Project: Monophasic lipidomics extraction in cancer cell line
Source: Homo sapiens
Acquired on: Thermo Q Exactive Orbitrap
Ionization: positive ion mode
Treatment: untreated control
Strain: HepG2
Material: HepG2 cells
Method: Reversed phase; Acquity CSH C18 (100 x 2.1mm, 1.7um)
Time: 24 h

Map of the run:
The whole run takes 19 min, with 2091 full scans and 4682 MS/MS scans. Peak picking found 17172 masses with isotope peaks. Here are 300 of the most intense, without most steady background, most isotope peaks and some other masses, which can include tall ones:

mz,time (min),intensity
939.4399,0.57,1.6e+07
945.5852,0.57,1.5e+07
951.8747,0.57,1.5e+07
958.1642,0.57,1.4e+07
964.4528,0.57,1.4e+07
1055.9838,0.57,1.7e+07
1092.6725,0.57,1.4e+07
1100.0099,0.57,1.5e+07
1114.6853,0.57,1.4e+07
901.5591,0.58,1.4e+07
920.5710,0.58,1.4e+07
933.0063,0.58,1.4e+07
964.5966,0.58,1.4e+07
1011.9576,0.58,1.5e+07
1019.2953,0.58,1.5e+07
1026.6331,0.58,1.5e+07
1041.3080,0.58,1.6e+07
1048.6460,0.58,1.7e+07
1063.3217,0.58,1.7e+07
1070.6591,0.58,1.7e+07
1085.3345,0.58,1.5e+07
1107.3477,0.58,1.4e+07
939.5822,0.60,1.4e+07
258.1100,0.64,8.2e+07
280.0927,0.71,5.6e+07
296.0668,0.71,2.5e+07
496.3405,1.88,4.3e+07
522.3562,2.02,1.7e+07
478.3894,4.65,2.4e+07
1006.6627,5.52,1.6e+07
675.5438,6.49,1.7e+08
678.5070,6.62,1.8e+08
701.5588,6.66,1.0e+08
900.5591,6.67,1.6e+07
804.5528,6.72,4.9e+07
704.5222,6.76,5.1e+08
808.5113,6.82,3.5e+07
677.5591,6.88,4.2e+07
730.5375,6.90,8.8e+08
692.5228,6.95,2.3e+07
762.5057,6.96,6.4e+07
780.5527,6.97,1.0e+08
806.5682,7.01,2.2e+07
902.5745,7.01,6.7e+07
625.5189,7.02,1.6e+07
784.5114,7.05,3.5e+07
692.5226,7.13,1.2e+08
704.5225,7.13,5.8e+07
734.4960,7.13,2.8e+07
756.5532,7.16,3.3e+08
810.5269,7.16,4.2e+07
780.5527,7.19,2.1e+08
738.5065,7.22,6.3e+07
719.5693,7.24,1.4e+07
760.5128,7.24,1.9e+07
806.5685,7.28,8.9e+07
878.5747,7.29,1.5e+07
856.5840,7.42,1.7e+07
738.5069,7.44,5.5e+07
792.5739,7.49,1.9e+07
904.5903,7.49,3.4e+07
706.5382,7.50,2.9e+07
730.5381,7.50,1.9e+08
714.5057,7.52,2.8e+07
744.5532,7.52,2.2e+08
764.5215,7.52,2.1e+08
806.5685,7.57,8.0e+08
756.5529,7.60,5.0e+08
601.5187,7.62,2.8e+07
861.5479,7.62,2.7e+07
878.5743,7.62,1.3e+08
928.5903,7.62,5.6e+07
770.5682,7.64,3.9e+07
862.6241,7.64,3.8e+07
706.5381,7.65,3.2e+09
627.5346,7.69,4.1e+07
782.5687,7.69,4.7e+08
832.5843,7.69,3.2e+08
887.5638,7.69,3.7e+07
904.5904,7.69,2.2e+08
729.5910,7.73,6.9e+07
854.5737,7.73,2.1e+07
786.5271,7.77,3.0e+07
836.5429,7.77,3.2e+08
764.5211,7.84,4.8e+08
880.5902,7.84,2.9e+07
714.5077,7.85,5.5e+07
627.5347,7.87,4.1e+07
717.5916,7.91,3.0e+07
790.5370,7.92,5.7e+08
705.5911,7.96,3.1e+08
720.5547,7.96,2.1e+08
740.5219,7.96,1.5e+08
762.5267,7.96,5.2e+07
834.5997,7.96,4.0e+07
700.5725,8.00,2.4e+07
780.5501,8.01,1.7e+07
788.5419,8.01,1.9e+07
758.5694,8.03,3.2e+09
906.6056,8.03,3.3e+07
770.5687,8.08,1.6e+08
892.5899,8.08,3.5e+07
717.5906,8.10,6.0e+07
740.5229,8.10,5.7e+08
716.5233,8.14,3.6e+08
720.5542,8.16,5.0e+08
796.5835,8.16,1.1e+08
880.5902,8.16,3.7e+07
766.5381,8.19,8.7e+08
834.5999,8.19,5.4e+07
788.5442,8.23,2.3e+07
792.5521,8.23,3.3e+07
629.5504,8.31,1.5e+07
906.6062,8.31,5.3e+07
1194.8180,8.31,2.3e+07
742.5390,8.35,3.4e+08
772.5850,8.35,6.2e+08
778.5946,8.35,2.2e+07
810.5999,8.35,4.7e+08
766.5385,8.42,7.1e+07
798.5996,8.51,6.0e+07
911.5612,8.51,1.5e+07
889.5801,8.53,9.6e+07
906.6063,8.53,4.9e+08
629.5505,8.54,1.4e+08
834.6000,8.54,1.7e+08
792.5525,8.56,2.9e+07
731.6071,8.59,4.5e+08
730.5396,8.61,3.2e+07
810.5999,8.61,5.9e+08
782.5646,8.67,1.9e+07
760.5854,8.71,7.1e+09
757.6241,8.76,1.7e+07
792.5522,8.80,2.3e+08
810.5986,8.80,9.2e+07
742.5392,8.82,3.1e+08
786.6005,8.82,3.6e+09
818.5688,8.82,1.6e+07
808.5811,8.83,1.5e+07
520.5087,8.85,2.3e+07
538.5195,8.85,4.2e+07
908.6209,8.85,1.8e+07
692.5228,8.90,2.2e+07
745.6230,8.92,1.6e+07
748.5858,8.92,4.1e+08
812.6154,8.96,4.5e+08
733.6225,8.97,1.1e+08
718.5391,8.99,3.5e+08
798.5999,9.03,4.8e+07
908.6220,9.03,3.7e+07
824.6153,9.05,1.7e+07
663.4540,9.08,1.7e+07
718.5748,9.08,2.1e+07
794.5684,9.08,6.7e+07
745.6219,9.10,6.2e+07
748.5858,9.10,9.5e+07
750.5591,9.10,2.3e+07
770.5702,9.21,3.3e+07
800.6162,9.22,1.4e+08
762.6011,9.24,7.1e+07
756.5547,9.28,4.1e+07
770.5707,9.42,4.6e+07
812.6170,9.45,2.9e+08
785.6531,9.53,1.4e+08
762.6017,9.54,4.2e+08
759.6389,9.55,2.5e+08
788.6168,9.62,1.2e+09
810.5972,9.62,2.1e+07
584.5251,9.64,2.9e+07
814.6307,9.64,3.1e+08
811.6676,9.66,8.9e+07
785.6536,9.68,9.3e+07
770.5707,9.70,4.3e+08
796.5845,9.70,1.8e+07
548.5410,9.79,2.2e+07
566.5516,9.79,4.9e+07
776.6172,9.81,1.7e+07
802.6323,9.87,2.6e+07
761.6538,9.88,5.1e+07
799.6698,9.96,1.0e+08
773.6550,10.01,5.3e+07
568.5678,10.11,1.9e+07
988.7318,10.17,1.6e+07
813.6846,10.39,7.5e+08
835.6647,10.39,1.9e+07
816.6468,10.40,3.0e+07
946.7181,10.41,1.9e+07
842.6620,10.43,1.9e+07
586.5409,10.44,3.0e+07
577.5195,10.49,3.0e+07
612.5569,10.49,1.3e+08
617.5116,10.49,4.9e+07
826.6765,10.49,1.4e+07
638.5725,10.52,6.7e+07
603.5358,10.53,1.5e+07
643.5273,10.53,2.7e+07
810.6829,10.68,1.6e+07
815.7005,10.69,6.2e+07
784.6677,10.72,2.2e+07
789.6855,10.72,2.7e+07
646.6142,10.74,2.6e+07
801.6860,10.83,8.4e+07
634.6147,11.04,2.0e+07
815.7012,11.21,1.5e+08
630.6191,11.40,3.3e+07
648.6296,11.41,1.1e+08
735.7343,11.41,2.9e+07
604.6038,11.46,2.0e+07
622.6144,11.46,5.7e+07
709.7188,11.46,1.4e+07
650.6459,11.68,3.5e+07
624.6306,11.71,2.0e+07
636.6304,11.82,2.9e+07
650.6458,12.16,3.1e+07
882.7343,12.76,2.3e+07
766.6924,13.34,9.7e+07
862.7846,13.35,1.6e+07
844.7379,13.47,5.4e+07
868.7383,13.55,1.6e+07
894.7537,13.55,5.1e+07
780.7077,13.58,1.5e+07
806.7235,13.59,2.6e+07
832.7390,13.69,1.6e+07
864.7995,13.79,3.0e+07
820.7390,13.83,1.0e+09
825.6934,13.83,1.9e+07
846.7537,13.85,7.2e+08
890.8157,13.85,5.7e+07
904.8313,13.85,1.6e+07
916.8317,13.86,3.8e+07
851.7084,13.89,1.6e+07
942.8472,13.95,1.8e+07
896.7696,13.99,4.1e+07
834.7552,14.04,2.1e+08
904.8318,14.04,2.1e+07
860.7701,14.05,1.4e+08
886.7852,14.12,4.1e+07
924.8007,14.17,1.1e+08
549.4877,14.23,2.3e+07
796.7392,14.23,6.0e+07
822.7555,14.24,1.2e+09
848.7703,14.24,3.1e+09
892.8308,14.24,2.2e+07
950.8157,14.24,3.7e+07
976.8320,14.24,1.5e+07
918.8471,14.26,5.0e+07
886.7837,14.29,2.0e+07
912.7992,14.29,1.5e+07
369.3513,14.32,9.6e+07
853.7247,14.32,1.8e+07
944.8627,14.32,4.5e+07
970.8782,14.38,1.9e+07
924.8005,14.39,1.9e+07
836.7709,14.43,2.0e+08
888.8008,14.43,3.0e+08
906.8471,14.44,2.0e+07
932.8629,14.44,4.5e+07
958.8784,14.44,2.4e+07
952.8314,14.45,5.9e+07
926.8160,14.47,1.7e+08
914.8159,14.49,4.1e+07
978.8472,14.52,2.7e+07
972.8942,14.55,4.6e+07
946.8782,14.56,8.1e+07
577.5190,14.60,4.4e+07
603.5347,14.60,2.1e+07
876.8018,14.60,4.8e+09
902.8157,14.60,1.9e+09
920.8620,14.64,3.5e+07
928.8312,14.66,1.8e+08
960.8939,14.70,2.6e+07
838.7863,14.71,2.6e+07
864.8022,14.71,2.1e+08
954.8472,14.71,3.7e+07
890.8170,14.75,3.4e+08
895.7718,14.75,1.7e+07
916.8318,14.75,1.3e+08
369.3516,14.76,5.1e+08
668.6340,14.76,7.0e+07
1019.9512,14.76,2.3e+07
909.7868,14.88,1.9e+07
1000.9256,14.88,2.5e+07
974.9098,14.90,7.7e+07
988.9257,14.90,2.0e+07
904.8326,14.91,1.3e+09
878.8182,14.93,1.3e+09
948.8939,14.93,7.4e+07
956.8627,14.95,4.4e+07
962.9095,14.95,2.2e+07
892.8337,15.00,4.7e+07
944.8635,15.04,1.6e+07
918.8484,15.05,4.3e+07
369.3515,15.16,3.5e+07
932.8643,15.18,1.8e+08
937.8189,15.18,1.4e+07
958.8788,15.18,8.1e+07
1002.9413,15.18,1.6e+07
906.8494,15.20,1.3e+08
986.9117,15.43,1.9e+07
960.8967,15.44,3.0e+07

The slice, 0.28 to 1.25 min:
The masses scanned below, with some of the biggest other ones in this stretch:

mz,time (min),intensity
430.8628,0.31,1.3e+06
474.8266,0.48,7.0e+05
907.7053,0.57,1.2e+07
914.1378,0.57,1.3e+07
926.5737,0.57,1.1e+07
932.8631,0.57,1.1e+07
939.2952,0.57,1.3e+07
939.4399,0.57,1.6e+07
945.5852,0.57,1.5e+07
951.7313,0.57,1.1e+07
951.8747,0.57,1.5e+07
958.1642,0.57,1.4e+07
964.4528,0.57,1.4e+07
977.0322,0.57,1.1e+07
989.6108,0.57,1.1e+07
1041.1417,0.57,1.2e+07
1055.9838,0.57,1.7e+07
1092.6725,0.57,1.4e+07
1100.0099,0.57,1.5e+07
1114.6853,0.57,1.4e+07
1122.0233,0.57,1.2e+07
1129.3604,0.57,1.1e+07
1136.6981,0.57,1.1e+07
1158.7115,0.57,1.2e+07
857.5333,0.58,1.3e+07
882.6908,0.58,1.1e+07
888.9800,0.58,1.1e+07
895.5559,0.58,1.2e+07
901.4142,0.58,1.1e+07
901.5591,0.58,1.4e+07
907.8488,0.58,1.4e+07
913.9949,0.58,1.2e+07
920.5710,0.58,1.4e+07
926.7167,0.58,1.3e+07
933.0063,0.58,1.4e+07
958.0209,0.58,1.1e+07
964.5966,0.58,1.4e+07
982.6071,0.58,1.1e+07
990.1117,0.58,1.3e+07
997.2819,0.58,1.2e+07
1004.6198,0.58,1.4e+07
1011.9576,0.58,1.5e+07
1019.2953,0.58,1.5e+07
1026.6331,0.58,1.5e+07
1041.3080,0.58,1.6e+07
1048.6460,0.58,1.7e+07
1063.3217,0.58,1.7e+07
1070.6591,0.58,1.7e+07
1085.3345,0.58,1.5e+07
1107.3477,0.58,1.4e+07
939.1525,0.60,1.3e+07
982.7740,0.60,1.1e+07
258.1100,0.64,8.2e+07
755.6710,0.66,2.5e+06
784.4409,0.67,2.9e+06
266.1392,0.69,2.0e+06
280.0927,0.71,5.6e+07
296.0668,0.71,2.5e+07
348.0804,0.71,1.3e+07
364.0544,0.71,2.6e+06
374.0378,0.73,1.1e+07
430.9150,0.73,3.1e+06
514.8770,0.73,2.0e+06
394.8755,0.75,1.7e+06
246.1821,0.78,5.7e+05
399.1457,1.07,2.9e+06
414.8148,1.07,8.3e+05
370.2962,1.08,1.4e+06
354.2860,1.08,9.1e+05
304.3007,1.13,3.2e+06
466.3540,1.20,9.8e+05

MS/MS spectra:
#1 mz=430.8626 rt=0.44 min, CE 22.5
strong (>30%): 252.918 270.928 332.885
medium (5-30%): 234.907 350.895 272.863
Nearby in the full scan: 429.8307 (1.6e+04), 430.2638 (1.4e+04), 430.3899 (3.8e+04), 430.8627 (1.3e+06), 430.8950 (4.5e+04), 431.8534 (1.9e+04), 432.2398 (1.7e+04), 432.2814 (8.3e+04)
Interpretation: Likely inorganic or metal-containing ion. Confidence 0.80.

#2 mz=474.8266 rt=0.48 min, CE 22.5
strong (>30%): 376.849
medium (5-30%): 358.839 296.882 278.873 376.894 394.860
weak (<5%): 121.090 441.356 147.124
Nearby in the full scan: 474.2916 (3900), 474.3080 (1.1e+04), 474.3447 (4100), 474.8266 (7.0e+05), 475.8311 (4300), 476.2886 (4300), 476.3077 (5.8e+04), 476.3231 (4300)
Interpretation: Likely inorganic or metal-containing ion. Confidence 0.80.

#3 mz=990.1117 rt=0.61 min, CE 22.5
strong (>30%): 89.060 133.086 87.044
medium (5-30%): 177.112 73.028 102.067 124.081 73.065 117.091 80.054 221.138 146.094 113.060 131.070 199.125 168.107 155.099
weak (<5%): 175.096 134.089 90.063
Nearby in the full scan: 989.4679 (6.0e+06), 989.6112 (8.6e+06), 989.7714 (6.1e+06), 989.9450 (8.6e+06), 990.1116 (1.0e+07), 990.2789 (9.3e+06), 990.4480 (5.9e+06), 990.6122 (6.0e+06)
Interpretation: Likely multiply charged ion. Another ion of the same compound would help confirm this. Confidence 0.90. The spectrum may be mixed.

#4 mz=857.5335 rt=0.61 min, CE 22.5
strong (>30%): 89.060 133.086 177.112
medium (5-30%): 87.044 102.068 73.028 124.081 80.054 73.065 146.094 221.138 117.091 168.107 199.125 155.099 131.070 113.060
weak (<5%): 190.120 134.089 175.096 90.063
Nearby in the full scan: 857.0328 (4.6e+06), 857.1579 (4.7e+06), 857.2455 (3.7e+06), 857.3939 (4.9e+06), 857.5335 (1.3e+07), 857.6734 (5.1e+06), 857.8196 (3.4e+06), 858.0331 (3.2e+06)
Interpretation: Small ions: 89.060 C4H9O2+, 87.044 C4H7O2+, 73.028 C3H5O2+. Often a marker: 89.060 (polyethylene glycol unit); isomers are possible. Formula: undetermined. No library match. The spectrum may be mixed.

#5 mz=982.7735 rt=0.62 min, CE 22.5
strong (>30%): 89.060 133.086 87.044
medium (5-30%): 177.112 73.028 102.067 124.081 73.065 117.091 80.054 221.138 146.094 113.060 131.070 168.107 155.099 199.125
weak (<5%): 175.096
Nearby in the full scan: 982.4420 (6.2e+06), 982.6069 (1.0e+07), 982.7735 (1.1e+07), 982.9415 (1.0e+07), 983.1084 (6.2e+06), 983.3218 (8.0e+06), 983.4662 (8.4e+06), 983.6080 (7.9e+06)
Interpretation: Small ions: 89.060 C4H9O2+, 87.044 C4H7O2+, 73.028 C3H5O2+. Often a marker: 89.060 (polyethylene glycol unit); isomers are possible. Formula: undetermined. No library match. The spectrum may be mixed.

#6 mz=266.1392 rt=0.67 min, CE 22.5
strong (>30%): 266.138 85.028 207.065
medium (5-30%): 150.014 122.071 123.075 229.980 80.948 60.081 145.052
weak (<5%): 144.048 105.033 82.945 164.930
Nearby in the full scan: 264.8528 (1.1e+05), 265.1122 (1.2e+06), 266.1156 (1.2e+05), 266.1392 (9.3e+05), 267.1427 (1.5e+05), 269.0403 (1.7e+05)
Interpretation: Losses from the precursor: C3H9N to 207.065. Small ions: 85.028 C4H5O2+, 60.081 C3H10N+. Often a marker: 85.028 (the acylcarnitine marker); isomers are possible. Formula: undetermined. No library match.

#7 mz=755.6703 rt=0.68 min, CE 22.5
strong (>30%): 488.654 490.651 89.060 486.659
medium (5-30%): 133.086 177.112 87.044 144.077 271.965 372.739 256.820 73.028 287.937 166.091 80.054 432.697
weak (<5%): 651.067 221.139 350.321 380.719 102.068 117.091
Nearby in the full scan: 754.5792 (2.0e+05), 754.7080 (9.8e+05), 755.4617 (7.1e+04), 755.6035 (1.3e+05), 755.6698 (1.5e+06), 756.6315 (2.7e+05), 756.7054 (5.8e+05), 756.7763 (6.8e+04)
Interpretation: Small ions: 89.060 C4H9O2+, 87.044 C4H7O2+, 73.028 C3H5O2+. Often a marker: 89.060 (polyethylene glycol unit); isomers are possible. Formula: undetermined. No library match.

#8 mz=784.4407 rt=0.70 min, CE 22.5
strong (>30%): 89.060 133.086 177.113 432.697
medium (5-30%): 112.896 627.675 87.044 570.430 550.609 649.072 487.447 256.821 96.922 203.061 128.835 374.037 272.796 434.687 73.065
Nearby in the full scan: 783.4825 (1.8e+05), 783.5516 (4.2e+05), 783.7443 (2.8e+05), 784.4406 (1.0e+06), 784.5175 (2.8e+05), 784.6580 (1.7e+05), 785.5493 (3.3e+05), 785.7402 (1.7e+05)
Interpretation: Small ions: 89.060 C4H9O2+, 87.044 C4H7O2+. Often a marker: 89.060 (polyethylene glycol unit); isomers are possible. Formula: undetermined. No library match.

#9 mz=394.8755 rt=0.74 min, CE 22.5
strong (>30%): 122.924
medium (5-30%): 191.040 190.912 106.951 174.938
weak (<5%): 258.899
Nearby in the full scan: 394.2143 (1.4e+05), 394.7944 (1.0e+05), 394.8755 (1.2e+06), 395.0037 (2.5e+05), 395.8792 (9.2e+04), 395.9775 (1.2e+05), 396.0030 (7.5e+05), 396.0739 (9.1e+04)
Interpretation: Likely inorganic or metal-containing ion. Confidence 0.80.

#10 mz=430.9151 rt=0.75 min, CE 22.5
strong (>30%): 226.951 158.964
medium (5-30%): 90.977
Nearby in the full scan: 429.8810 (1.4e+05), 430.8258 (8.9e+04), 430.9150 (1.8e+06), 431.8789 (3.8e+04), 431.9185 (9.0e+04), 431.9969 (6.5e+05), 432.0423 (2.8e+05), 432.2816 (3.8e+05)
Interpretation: Likely salt cluster ion. Confidence 0.80.

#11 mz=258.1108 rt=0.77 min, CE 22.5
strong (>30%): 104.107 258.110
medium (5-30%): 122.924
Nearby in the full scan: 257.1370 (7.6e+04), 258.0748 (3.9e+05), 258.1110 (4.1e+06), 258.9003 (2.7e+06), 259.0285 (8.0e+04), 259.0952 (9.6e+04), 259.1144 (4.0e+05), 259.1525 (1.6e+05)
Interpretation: The ion is C8H21NO6P+. Confidence 0.99.
Peak assignments:
- m/z 104.107 C5H14NO+ loss of C3H7O5P
- m/z 258.110 C8H21NO6P+ precursor

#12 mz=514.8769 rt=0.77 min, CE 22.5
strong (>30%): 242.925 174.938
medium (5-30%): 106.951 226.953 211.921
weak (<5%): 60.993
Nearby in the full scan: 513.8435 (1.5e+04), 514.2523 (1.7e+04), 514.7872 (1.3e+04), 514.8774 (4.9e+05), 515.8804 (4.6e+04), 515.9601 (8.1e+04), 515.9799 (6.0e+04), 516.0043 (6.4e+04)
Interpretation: Likely inorganic or metal-containing ion. Confidence 0.80.

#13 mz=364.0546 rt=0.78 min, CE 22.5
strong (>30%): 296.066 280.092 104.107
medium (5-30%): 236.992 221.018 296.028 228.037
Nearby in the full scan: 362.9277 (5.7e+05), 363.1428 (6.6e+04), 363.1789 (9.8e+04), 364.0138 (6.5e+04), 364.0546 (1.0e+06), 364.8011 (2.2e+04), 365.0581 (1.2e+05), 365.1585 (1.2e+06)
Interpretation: Small ions: 104.107 C5H14NO+. Often a marker: 104.107 (choline); isomers are possible. Tentative formulas, best first: C13H15KN3O7+ 0.12. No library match.

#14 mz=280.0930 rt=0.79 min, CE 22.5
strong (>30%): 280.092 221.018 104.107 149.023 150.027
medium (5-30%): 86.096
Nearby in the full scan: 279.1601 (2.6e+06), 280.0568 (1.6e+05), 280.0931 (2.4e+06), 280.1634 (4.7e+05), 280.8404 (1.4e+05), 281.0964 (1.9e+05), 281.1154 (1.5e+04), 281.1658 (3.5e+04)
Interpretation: C8H20NO6P, seen as [M+Na]+; assigned to Glycero-3-phosphocholine, C[N+](C)(C)CCOP(=O)([O-])OCC(O)CO. Confidence 0.91.
Candidates for C8H20NO6P [M+Na]+, with the chance of each:
- Glycero-3-phosphocholine, C[N+](C)(C)CCOP(=O)([O-])OCC(O)CO 0.91
- beta-glycerylphosphocholine, C[N+](C)(C)CCOP(=O)([O-])OC(CO)CO 0.04
- none of these 0.05
Peak assignments:
- m/z 86.096 C5H12N+ loss of C3H8NaO6P
- m/z 104.107 C5H14NO+ choline
- m/z 221.018 C5H11NaO6P+ (piece *CCOP(=O)([O-])OCC(O)CO)
- m/z 280.092 C8H20NNaO6P+ precursor

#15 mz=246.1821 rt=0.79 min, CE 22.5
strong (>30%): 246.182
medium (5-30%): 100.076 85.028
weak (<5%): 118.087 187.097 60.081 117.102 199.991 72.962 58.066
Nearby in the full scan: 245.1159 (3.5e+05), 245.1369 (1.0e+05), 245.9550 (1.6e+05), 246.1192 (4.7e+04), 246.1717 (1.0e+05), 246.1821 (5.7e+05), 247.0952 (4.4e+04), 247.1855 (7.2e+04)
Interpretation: Small ions: 118.087 C5H12NO2+, 117.102 C5H13N2O+, 85.028 C4H5O2+, 60.081 C3H10N+, 58.066 C3H8N+. Often a marker: 85.028 (the acylcarnitine marker); isomers are possible. Tentative formulas, best first: C11H24N3O3+ 0.20. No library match.

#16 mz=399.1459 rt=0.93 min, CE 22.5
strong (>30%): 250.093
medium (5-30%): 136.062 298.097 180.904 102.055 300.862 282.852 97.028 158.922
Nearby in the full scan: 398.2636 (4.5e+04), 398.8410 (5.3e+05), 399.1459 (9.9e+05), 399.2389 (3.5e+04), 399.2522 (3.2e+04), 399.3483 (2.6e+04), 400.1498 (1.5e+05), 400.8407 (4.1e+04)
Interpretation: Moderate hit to S-adenosyl-L-methionine, C[S+](CCC(N)C(=O)[O-])CC1OC(n2cnc3c(N)ncnc32)C(O)C1O; C15H22N6O5S as [M+H]+. The formula is firmer than the structure.
Peak assignments:
- m/z 97.028 C5H5O2+
- m/z 102.055 C4H8NO2+
- m/z 136.062 C5H6N5+
- m/z 250.093 C10H12N5O3+ loss of C5H11NO2S
- m/z 298.097 C11H16N5O3S+ loss of C4H7NO2

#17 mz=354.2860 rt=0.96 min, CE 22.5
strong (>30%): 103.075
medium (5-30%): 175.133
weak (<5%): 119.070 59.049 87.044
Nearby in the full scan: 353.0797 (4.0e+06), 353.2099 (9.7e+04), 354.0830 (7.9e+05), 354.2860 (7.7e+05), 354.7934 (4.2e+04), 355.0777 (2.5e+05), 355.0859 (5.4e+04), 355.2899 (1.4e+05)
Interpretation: Ion C17H40NO6+, likely [M+NH4]+ of C17H36O6; structure open. Confidence 0.93.
Candidates for C17H36O6 [M+NH4]+, with the chance of each:
- CCCCOCCOCCOCOCCOCCOCCCC 0.28
- none of these 0.72
Peak assignments:
- m/z 59.049 C3H7O+
- m/z 87.044 C4H7O2+
- m/z 103.075 C5H11O2+
- m/z 119.070 C5H11O3+
- m/z 175.133 C9H19O3+

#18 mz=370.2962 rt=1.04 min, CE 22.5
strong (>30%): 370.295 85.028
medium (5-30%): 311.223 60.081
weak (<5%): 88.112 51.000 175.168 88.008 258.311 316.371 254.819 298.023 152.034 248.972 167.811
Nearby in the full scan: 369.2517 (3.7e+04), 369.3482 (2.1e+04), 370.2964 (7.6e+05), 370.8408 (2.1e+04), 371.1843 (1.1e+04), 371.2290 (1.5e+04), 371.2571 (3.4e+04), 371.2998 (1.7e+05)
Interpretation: acylcarnitine; CAR 14:1; C21H39NO4; [M+H]+.
Peak assignments:
- m/z 60.081 C3H10N+
- m/z 85.028 C4H5O2+
- m/z 88.112 C5H14N+
- m/z 175.168 C10H23O2+ loss of C11H17NO2
- m/z 311.223 C18H31O4+ loss of C3H9N
- m/z 370.295 C21H40NO4+ precursor

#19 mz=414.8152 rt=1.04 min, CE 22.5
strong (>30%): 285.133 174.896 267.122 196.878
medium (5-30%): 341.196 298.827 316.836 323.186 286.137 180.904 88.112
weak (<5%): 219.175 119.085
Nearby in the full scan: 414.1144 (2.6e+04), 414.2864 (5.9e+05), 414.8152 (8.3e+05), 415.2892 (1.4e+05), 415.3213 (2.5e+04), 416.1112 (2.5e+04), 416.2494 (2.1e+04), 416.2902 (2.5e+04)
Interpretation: Small ions: 88.112 C5H14N+. Formula: undetermined. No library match. The spectrum may be mixed.

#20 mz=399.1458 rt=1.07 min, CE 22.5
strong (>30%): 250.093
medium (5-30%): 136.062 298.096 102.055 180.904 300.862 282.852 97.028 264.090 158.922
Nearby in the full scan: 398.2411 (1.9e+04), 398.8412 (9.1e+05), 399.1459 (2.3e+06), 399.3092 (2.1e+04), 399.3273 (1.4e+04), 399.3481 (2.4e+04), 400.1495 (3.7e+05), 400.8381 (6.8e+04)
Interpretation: [M]+ of S-adenosyl-L-methionine (C15H23N6O5S); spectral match. C[S+](CCC(N)C(=O)O)CC1OC(n2cnc3c(N)ncnc32)C(O)C1O.
Peak assignments:
- m/z 97.028 C5H5O2+
- m/z 102.055 C4H8NO2+ (piece *CCC(N)C(=O)O)
- m/z 136.062 C5H6N5+ protonated adenine
- m/z 250.093 C10H12N5O3+ (piece *CC1OC(n2cnc3c(N)ncnc32)C(O)C1O)
- m/z 298.096 C11H16N5O3S+ loss of C4H7NO2

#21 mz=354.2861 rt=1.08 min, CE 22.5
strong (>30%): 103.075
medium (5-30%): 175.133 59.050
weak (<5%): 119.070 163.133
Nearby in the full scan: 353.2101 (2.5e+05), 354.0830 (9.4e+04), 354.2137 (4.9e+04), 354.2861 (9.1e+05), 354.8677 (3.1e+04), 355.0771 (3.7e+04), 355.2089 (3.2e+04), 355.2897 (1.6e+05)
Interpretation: Ion C17H40NO6+, likely [M+NH4]+ of C17H36O6; structure open. Confidence 0.93. Class: Organooxygen compounds.
Candidates for C17H36O6 [M+NH4]+, with the chance of each:
- CCCCOCCOCCOCOCCOCCOCCCC 0.28
- none of these 0.72
Peak assignments:
- m/z 59.050 C3H7O+
- m/z 103.075 C5H11O2+
- m/z 119.070 C5H11O3+
- m/z 163.133 C8H19O3+ loss of C9H21NO3
- m/z 175.133 C9H19O3+

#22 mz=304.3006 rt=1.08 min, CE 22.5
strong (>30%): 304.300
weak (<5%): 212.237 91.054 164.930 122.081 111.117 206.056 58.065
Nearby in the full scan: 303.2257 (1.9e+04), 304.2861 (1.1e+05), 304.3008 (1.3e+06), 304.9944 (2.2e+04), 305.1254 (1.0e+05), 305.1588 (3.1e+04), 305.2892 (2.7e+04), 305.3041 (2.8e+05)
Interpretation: The ion is C21H38N+. Confidence 1.00.
Peak assignments:
- m/z 58.065 C3H8N+
- m/z 91.054 C7H7+
- m/z 111.117 C8H15+ loss of C13H23N
- m/z 212.237 C14H30N+ loss of C7H8
- m/z 304.300 C21H38N+ precursor

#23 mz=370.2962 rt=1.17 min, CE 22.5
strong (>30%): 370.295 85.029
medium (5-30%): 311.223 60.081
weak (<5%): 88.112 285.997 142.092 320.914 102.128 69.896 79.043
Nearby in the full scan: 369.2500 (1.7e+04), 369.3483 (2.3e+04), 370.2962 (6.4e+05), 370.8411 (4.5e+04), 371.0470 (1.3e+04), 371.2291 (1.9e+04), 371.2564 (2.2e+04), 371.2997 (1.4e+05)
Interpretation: [M+H]+ of CAR 14:1, C21H39NO4 (rule-based lipid annotation).
Peak assignments:
- m/z 60.081 C3H10N+
- m/z 85.029 C4H5O2+
- m/z 88.112 C5H14N+
- m/z 102.128 C6H16N+
- m/z 311.223 C18H31O4+ loss of C3H9N
- m/z 370.295 C21H40NO4+ precursor

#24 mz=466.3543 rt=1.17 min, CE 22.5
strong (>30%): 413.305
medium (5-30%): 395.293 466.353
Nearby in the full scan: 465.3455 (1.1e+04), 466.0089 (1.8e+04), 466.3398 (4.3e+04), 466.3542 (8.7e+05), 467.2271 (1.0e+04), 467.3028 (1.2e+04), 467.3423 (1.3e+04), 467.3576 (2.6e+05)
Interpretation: Ion C27H48NO5+, likely [M+NH4]+ of C27H44O5; structure open. Confidence 0.92.
Candidates for C27H44O5 [M+NH4]+, with the chance of each:
- 7beta,12alpha-Dihydroxy-3-oxo-5beta-cholestan-26-oic acid, CC(CCCC(C)C1CCC2C3C(O)CC4CC(=O)CCC4(C)C3CC(O)C12C)C(=O)O 0.14
- none of these 0.86
Peak assignments:
- m/z 395.293 C27H39O2+
- m/z 413.305 C27H41O3+ loss of 2 H2O + NH3
- m/z 466.353 C27H48NO5+ precursor

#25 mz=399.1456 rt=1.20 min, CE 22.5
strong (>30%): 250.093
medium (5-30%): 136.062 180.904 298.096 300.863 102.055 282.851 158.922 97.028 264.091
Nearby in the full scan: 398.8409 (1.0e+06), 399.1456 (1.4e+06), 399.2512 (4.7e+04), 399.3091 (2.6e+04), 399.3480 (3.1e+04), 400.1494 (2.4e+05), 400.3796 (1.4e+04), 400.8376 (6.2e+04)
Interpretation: Tentative: S-adenosyl-L-methionine (C15H23N6O5S, [M]+), OC1C(O)C(C[S+](C)CCC(N)C(=O)O)OC1n1cnc2c(N)ncnc21, or a close isomer.
Peak assignments:
- m/z 97.028 C5H5O2+
- m/z 102.055 C4H8NO2+
- m/z 136.062 C5H6N5+
- m/z 250.093 C10H12N5O3+ loss of C5H11NO2S
- m/z 298.096 C11H16N5O3S+ loss of C4H7NO2

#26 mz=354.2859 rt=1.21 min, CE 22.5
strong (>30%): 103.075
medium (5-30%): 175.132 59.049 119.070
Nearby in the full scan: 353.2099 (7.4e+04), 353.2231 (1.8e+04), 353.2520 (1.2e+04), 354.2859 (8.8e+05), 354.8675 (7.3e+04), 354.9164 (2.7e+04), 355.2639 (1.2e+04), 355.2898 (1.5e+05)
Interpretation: Ion C17H40NO6+, likely [M+NH4]+ of C17H36O6; structure open. Confidence 0.93. Class: Organooxygen compounds.
Candidates for C17H36O6 [M+NH4]+, with the chance of each:
- CCCCOCCOCCOCOCCOCCOCCCC 0.28
- none of these 0.72
Peak assignments:
- m/z 59.049 C3H7O+
- m/z 103.075 C5H11O2+
- m/z 119.070 C5H11O3+
- m/z 175.132 C9H19O3+

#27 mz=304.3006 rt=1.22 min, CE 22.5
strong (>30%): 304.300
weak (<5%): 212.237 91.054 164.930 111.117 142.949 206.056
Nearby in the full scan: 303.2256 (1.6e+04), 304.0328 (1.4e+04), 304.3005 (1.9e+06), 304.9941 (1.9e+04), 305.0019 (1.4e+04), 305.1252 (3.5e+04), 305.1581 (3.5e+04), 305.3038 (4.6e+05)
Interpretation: The ion is C21H38N+. Confidence 0.99.
Peak assignments:
- m/z 91.054 C7H7+
- m/z 111.117 C8H15+ loss of C13H23N
- m/z 212.237 C14H30N+ loss of C7H8
- m/z 304.300 C21H38N+ precursor

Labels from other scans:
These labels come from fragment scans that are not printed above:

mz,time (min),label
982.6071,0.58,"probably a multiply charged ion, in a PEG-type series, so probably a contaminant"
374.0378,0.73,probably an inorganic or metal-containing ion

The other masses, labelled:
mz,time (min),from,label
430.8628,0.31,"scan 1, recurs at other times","probably an inorganic or metal-containing ion (perhaps background, or a peak's tail)"
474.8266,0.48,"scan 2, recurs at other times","probably an inorganic or metal-containing ion (perhaps background, or a peak's tail)"
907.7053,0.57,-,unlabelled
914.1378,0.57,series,"probably an ethoxylated polymer, in a series 44.026 Da apart in neutral mass"
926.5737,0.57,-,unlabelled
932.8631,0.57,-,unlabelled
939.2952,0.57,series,"probably an ethoxylated polymer, in a series 44.026 Da apart in neutral mass"
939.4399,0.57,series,"probably an ethoxylated polymer, in a series 44.026 Da apart in neutral mass"
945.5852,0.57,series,"probably an ethoxylated polymer, in a series 44.026 Da apart in neutral mass"
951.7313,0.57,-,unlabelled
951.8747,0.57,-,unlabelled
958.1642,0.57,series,"probably an ethoxylated polymer, in a series 44.026 Da apart in neutral mass"
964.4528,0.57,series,"probably an ethoxylated polymer, in a series 44.026 Da apart in neutral mass"
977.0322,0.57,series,"probably an ethoxylated polymer, in a series 44.026 Da apart in neutral mass"
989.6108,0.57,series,"probably an ethoxylated polymer, in a series 44.026 Da apart in neutral mass"
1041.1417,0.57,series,"probably an ethoxylated polymer, in a series 44.026 Da apart in neutral mass"
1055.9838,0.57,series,"probably an ethoxylated polymer, in a series 44.026 Da apart in neutral mass"
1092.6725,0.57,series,"probably an ethoxylated polymer, in a series 44.026 Da apart in neutral mass"
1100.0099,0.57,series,"probably an ethoxylated polymer, in a series 44.026 Da apart in neutral mass"
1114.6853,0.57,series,"probably an ethoxylated polymer, in a series 44.026 Da apart in neutral mass"
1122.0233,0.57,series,"probably an ethoxylated polymer, in a series 44.026 Da apart in neutral mass"
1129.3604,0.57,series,"probably an ethoxylated polymer, in a series 44.026 Da apart in neutral mass"
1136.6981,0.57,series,"probably an ethoxylated polymer, in a series 44.026 Da apart in neutral mass"
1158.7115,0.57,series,"probably an ethoxylated polymer, in a series 44.026 Da apart in neutral mass"
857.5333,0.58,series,"probably an ethoxylated polymer, in a series 44.026 Da apart in neutral mass"
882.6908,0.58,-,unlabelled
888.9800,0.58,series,"probably an ethoxylated polymer, in a series 44.026 Da apart in neutral mass"
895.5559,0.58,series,"probably an ethoxylated polymer, in a series 44.026 Da apart in neutral mass"
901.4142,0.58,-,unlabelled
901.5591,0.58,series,"probably an ethoxylated polymer, in a series 44.026 Da apart in neutral mass"
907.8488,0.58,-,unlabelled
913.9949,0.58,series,"probably an ethoxylated polymer, in a series 44.026 Da apart in neutral mass"
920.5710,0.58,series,"probably an ethoxylated polymer, in a series 44.026 Da apart in neutral mass"
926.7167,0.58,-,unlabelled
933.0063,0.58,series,"probably an ethoxylated polymer, in a series 44.026 Da apart in neutral mass"
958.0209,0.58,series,"probably an ethoxylated polymer, in a series 44.026 Da apart in neutral mass"
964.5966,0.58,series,"probably an ethoxylated polymer, in a series 44.026 Da apart in neutral mass"
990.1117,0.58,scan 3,probably a multiply charged ion
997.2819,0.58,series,"probably an ethoxylated polymer, in a series 44.026 Da apart in neutral mass"
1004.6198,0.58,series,"probably an ethoxylated polymer, in a series 44.026 Da apart in neutral mass"
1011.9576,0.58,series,"probably an ethoxylated polymer, in a series 44.026 Da apart in neutral mass"
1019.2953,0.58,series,"probably an ethoxylated polymer, in a series 44.026 Da apart in neutral mass"
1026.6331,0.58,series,"probably an ethoxylated polymer, in a series 44.026 Da apart in neutral mass"
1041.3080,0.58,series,"probably an ethoxylated polymer, in a series 44.026 Da apart in neutral mass"
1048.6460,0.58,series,"probably an ethoxylated polymer, in a series 44.026 Da apart in neutral mass"
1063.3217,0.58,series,"probably an ethoxylated polymer, in a series 44.026 Da apart in neutral mass"
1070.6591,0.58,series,"probably an ethoxylated polymer, in a series 44.026 Da apart in neutral mass"
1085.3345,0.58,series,"probably an ethoxylated polymer, in a series 44.026 Da apart in neutral mass"
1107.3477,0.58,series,"probably an ethoxylated polymer, in a series 44.026 Da apart in neutral mass"
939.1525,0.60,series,"probably an ethoxylated polymer, in a series 44.026 Da apart in neutral mass"
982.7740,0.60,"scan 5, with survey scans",probably an isotope peak of 982.4414
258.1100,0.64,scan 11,C8H21NO6P+
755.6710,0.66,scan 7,unlabelled
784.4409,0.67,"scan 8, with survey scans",probably an isotope peak of 782.4441
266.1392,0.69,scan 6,unlabelled
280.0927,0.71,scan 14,"Glycero-3-phosphocholine, C8H20NO6P [M+Na]+"
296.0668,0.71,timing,probably [M+K]+ of the molecule that gives 280.0927 (Glycero-3-phosphocholine)
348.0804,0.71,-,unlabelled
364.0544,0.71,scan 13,unlabelled
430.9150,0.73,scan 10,probably a salt cluster ion
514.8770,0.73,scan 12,probably an inorganic or metal-containing ion
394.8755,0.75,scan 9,probably an inorganic or metal-containing ion
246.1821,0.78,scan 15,unlabelled
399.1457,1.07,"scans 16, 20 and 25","putatively S-adenosyl-L-methionine, C15H23N6O5S [M]+"
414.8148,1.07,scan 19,unlabelled
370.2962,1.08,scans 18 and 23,"CAR 14:1, C21H39NO4 [M+H]+"
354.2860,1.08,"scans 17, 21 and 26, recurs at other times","probably C17H36O6 [M+NH4]+ (perhaps background, or a peak's tail)"
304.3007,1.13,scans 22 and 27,C21H38N+
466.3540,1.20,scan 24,probably C27H44O5 [M+NH4]+

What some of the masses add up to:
- At 0.71 min, 2 masses probably come from one molecule, Glycero-3-phosphocholine (C8H20NO6P): 280.0927 [M+Na]+ and 296.0668 [M+K]+.